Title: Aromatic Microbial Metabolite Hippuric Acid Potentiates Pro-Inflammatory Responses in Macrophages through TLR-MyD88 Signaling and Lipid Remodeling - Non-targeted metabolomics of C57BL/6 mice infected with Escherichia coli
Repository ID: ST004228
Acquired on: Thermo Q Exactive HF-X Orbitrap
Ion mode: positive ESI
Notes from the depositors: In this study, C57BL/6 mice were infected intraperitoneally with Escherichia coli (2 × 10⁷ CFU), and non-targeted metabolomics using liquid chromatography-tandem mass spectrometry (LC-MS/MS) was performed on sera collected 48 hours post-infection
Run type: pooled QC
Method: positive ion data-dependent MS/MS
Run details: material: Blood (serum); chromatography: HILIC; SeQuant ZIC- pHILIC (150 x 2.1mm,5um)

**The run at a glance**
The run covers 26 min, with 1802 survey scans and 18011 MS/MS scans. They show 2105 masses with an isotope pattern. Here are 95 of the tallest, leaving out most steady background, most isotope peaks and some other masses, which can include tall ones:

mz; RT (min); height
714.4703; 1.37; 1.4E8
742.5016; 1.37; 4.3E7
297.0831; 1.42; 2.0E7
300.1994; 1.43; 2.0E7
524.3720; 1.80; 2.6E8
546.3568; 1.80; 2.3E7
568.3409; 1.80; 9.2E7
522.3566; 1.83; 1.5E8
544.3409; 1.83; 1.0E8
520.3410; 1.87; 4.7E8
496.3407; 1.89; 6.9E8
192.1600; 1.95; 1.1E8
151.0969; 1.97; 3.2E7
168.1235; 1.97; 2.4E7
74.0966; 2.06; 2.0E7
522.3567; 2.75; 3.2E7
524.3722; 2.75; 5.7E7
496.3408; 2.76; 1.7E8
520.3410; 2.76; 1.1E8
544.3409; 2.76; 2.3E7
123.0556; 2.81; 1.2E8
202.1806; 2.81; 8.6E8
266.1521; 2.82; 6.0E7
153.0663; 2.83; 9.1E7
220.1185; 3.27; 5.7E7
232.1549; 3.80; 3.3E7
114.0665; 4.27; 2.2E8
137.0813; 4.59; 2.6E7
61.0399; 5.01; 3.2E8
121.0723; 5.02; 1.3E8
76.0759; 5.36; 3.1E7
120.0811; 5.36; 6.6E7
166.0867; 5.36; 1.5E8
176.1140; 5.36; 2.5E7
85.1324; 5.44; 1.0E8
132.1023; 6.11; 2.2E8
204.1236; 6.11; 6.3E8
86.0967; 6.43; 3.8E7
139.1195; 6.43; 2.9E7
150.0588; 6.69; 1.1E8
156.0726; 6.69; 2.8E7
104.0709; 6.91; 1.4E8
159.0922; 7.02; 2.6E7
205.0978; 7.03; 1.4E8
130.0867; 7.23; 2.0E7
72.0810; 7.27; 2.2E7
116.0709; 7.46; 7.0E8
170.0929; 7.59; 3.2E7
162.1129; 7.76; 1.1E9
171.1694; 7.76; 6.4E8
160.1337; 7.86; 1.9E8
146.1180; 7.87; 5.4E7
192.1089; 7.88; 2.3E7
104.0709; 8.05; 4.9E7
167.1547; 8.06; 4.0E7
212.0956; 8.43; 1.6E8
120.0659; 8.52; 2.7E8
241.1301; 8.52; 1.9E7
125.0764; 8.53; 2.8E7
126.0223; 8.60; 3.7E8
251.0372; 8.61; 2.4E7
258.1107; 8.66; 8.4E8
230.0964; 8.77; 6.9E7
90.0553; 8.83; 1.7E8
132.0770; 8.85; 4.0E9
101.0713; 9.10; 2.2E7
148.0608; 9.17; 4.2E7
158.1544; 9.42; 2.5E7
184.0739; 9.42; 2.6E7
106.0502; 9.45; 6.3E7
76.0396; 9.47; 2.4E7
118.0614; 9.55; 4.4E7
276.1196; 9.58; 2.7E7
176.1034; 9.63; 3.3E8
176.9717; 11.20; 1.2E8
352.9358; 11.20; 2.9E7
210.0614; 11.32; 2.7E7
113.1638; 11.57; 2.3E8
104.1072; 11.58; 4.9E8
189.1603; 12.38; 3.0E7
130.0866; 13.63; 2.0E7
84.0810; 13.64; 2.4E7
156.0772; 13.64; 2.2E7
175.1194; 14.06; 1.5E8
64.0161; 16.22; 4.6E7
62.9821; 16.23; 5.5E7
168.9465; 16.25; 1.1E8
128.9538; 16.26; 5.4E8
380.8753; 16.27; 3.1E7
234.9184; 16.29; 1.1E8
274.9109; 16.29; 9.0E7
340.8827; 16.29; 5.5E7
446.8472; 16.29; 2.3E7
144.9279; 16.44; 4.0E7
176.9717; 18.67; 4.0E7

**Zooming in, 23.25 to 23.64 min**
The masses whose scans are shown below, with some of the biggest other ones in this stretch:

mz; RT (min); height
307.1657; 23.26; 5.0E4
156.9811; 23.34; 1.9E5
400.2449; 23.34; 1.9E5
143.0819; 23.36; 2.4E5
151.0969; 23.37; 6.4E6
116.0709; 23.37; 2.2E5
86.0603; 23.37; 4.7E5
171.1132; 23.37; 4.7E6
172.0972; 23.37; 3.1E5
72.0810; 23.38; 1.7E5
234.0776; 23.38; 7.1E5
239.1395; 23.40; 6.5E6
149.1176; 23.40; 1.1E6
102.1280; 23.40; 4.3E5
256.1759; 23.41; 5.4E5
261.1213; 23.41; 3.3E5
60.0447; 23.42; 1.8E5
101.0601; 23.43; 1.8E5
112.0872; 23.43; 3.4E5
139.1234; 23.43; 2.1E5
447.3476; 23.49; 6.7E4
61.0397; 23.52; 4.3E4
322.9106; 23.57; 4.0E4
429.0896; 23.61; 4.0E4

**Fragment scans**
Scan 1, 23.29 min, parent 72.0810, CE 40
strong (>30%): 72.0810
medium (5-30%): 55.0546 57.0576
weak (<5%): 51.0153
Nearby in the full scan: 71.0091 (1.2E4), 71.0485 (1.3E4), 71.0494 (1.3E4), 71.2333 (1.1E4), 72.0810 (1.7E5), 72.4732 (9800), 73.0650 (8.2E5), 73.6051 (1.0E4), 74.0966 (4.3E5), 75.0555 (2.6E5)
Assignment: Ion C4H10N+, likely [M+H]+ of C4H9N; structure open.
Possible structures for C4H9N [M+H]+ (probability): Pyrrolidine, C1CCNC1: 15%; methanidyl(prop-2-enyl)azanium, C=CC[NH2+][CH2-]: 3%; not listed: 82%

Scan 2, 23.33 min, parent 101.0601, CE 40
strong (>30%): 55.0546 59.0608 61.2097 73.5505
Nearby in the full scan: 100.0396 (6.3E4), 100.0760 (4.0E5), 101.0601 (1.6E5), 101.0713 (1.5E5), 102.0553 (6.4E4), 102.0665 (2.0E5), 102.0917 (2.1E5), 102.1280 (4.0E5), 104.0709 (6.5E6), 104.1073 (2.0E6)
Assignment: Ion C5H9O2+, likely [M+H]+ of C5H8O2; structure open. Some main peaks are unassigned, so the spectrum may be mixed. The spectrum may be mixed.

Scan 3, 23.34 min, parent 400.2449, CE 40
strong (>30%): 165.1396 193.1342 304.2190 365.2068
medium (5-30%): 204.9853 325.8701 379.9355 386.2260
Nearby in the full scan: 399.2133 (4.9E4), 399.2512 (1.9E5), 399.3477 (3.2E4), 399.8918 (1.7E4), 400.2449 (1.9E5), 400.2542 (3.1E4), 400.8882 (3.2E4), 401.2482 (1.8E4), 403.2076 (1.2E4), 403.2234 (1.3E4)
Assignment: Best ion formula, uncertain: C19H34N3O6+.

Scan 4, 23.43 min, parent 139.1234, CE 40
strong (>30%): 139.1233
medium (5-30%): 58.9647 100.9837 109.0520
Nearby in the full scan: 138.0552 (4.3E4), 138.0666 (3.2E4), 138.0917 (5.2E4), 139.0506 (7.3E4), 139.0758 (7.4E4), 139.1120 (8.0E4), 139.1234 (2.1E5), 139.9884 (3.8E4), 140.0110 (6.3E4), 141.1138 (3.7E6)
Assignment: Best ion formula, uncertain: C8H15N2+. The spectrum may be mixed.

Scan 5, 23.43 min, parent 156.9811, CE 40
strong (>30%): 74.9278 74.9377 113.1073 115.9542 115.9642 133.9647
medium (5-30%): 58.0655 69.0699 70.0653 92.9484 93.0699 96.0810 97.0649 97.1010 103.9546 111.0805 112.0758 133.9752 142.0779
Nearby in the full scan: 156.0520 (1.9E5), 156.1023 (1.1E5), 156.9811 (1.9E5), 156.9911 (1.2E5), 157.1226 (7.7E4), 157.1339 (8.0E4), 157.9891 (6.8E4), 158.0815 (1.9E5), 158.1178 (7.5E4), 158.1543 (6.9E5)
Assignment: Not annotated. The spectrum may be mixed.

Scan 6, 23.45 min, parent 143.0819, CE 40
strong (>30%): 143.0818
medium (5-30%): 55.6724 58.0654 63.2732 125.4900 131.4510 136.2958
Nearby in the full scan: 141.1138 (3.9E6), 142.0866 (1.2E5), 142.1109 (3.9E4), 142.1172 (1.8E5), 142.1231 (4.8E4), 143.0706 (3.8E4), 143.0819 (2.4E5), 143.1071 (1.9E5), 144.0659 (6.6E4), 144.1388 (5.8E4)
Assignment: The ion is C6H11N2O2+. This scan alone may not settle the call. The spectrum may be mixed.

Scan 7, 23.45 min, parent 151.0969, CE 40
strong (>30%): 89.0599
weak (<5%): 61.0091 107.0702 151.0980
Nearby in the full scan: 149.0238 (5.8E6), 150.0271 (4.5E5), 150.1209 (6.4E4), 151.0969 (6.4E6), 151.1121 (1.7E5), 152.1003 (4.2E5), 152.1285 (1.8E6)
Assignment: Ion C6H15O4+, likely [M+H]+ of C6H14O4; structure open.
Possible structures for C6H14O4 [M+H]+ (probability): Triethylene glycol, OCCOCCOCCO: 41%; not listed: 59%

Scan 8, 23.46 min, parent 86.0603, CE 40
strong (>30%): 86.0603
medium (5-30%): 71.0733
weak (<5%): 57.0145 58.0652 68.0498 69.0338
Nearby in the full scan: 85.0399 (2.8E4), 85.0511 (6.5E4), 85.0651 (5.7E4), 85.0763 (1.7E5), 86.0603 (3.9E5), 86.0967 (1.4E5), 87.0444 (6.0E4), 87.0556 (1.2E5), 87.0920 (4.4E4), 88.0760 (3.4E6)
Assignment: Ion C4H8NO+, likely [M+H]+ of C4H7NO; structure open.

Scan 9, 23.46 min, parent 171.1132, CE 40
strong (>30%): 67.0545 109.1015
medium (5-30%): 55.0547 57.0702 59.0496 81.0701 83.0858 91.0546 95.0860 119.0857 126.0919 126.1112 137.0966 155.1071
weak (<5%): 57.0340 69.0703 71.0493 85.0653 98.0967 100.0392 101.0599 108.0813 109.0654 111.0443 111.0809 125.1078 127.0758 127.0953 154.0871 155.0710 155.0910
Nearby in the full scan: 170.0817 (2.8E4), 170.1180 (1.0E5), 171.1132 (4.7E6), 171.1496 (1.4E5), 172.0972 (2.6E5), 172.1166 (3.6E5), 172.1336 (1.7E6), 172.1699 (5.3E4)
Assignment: The ion is C8H15N2O2+.

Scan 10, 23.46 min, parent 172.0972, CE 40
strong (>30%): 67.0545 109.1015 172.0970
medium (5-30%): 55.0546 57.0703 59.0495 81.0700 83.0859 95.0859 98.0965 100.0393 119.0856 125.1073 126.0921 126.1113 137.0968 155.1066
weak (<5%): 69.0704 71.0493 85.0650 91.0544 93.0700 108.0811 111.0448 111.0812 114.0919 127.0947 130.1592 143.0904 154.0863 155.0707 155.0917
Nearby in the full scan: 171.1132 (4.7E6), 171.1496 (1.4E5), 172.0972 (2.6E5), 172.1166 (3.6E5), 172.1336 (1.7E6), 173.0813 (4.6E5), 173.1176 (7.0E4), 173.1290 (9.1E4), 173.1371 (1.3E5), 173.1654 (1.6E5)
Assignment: The ion is C8H14NO3+. The spectrum may be mixed.

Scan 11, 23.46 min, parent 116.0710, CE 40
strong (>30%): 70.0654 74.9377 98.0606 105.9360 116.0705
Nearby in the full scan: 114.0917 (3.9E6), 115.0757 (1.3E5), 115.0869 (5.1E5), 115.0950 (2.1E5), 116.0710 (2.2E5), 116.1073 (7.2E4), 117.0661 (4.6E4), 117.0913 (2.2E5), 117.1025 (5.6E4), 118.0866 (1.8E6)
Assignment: Ion C5H10NO2+, likely [M+H]+ of C5H9NO2; structure open.

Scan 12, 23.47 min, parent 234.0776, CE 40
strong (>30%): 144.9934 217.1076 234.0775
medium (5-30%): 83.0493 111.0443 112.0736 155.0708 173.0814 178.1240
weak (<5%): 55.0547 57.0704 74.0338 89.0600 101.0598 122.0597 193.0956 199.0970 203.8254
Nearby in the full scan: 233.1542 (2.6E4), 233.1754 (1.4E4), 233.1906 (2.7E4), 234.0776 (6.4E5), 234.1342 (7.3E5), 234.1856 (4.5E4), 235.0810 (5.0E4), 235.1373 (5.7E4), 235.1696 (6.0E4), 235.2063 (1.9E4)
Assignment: Ion C7H17NNaO4S+, likely [M+Na]+ of C7H17NO4S; structure open. The spectrum may be mixed.

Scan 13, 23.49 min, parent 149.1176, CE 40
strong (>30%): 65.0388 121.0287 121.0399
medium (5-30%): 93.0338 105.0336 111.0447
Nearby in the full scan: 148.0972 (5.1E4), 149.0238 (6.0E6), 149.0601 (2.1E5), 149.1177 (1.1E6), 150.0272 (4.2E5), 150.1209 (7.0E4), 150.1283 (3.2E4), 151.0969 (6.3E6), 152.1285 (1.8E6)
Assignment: Best ion formula, uncertain: C7H17O3+. The spectrum may be mixed.

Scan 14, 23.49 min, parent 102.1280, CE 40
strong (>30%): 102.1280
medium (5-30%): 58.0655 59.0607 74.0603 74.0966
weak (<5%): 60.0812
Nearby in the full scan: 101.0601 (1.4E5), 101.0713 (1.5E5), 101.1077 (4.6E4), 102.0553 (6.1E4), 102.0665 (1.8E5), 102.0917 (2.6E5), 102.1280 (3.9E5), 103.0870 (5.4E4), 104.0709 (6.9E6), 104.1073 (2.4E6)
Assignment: Ion C6H16N+, likely [M+H]+ of C6H15N; structure open. Likely class: Organonitrogen compounds. The spectrum may be mixed.
Possible structures for C6H15N [M+H]+ (probability): Triethylamine, CCN(CC)CC: 41%; hexylamine, CCCCCCN: 16%; 1,3-Dimethylbutylamine, CC(C)CC(C)N: 7%; not listed: 36%

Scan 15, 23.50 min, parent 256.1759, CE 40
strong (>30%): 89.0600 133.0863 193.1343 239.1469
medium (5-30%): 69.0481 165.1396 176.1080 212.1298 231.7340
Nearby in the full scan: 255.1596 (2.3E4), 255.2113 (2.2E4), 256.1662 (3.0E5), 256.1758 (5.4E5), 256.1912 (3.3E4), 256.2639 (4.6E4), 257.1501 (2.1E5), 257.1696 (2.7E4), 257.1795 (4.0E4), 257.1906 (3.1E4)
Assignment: Best ion formula, uncertain: C10H26NO6+. This spectrum alone may not be enough to confirm it.

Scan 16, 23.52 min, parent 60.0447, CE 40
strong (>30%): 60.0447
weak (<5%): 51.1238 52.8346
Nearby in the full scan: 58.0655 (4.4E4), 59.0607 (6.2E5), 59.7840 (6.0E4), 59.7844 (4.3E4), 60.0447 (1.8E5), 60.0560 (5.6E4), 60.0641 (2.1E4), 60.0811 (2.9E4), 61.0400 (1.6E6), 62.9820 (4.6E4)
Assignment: The ion is C2H6NO+. May be an in-source fragment. The spectrum may be mixed.

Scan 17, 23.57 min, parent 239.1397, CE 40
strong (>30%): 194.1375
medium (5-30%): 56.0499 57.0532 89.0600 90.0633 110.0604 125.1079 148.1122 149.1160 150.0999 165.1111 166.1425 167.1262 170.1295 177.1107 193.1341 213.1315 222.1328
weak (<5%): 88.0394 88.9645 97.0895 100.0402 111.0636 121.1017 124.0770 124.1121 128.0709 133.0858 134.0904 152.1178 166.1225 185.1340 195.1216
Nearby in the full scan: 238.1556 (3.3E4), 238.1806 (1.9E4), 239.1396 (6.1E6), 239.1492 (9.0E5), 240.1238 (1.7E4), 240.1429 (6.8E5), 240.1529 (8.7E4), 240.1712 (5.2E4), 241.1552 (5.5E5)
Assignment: Best ion formula, uncertain: C12H19N2O3+. This spectrum alone may not be enough to confirm it. Some main peaks are unassigned, so the spectrum may be mixed.

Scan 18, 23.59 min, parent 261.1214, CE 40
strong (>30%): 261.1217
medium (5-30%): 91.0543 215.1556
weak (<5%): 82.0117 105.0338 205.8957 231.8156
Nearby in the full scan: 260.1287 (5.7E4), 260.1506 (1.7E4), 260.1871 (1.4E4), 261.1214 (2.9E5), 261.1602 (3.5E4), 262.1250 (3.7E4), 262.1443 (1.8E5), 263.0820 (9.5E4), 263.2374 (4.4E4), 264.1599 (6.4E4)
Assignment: Best ion formula, uncertain: C12H18N2NaO3+. This ion alone may not settle the call.

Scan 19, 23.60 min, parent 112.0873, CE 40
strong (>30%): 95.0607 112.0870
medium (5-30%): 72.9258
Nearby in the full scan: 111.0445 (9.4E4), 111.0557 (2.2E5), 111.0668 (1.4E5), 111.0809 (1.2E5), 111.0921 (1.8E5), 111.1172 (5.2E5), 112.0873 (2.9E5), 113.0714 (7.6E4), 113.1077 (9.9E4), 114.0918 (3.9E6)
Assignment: Ion C5H10N3+, likely [M+H]+ of C5H9N3; structure open. This scan alone may not settle the call.
Possible structures for C5H9N3 [M+H]+ (probability): Histamine, NCCc1c[nH]cn1: 27%; not listed: 73%

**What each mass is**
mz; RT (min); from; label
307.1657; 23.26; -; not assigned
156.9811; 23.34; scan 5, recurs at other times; not assigned (perhaps background, or a peak's tail)
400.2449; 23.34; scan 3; tentatively C19H34N3O6+
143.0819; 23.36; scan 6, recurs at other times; probably C6H11N2O2+ (the spectrum may be mixed) (perhaps background, or a peak's tail)
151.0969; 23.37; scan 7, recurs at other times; probably C6H14O4 [M+H]+ (perhaps background, or a peak's tail)
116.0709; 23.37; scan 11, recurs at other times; probably C5H9NO2 [M+H]+ (perhaps background, or a peak's tail)
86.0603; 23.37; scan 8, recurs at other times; probably C4H7NO [M+H]+ (perhaps background, or a peak's tail)
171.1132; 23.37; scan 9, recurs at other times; probably C8H15N2O2+ (perhaps background, or a peak's tail)
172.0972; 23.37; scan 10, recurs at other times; probably C8H14NO3+ (the spectrum may be mixed) (perhaps background, or a peak's tail)
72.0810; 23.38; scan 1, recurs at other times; probably C4H9N [M+H]+ (perhaps background, or a peak's tail)
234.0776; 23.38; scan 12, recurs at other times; probably C7H17NO4S [M+Na]+ (the spectrum may be mixed) (perhaps background, or a peak's tail)
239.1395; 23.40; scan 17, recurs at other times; tentatively C12H19N2O3+ (the spectrum may be mixed) (perhaps background, or a peak's tail)
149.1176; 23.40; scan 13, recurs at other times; tentatively C7H17O3+ (the spectrum may be mixed) (perhaps background, or a peak's tail)
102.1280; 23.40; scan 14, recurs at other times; probably C6H15N [M+H]+ (the spectrum may be mixed) (perhaps background, or a peak's tail)
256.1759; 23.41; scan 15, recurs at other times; tentatively C10H26NO6+ (perhaps background, or a peak's tail)
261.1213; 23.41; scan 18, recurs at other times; tentatively C12H18N2NaO3+ (perhaps background, or a peak's tail)
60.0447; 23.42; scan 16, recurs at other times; probably C2H6NO+ (the spectrum may be mixed) (perhaps background, or a peak's tail)
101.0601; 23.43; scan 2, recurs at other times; probably C5H8O2 [M+H]+ (the spectrum may be mixed) (perhaps background, or a peak's tail)
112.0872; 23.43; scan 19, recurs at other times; probably C5H9N3 [M+H]+ (perhaps background, or a peak's tail)
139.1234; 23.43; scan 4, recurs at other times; tentatively C8H15N2+ (the spectrum may be mixed) (perhaps background, or a peak's tail)
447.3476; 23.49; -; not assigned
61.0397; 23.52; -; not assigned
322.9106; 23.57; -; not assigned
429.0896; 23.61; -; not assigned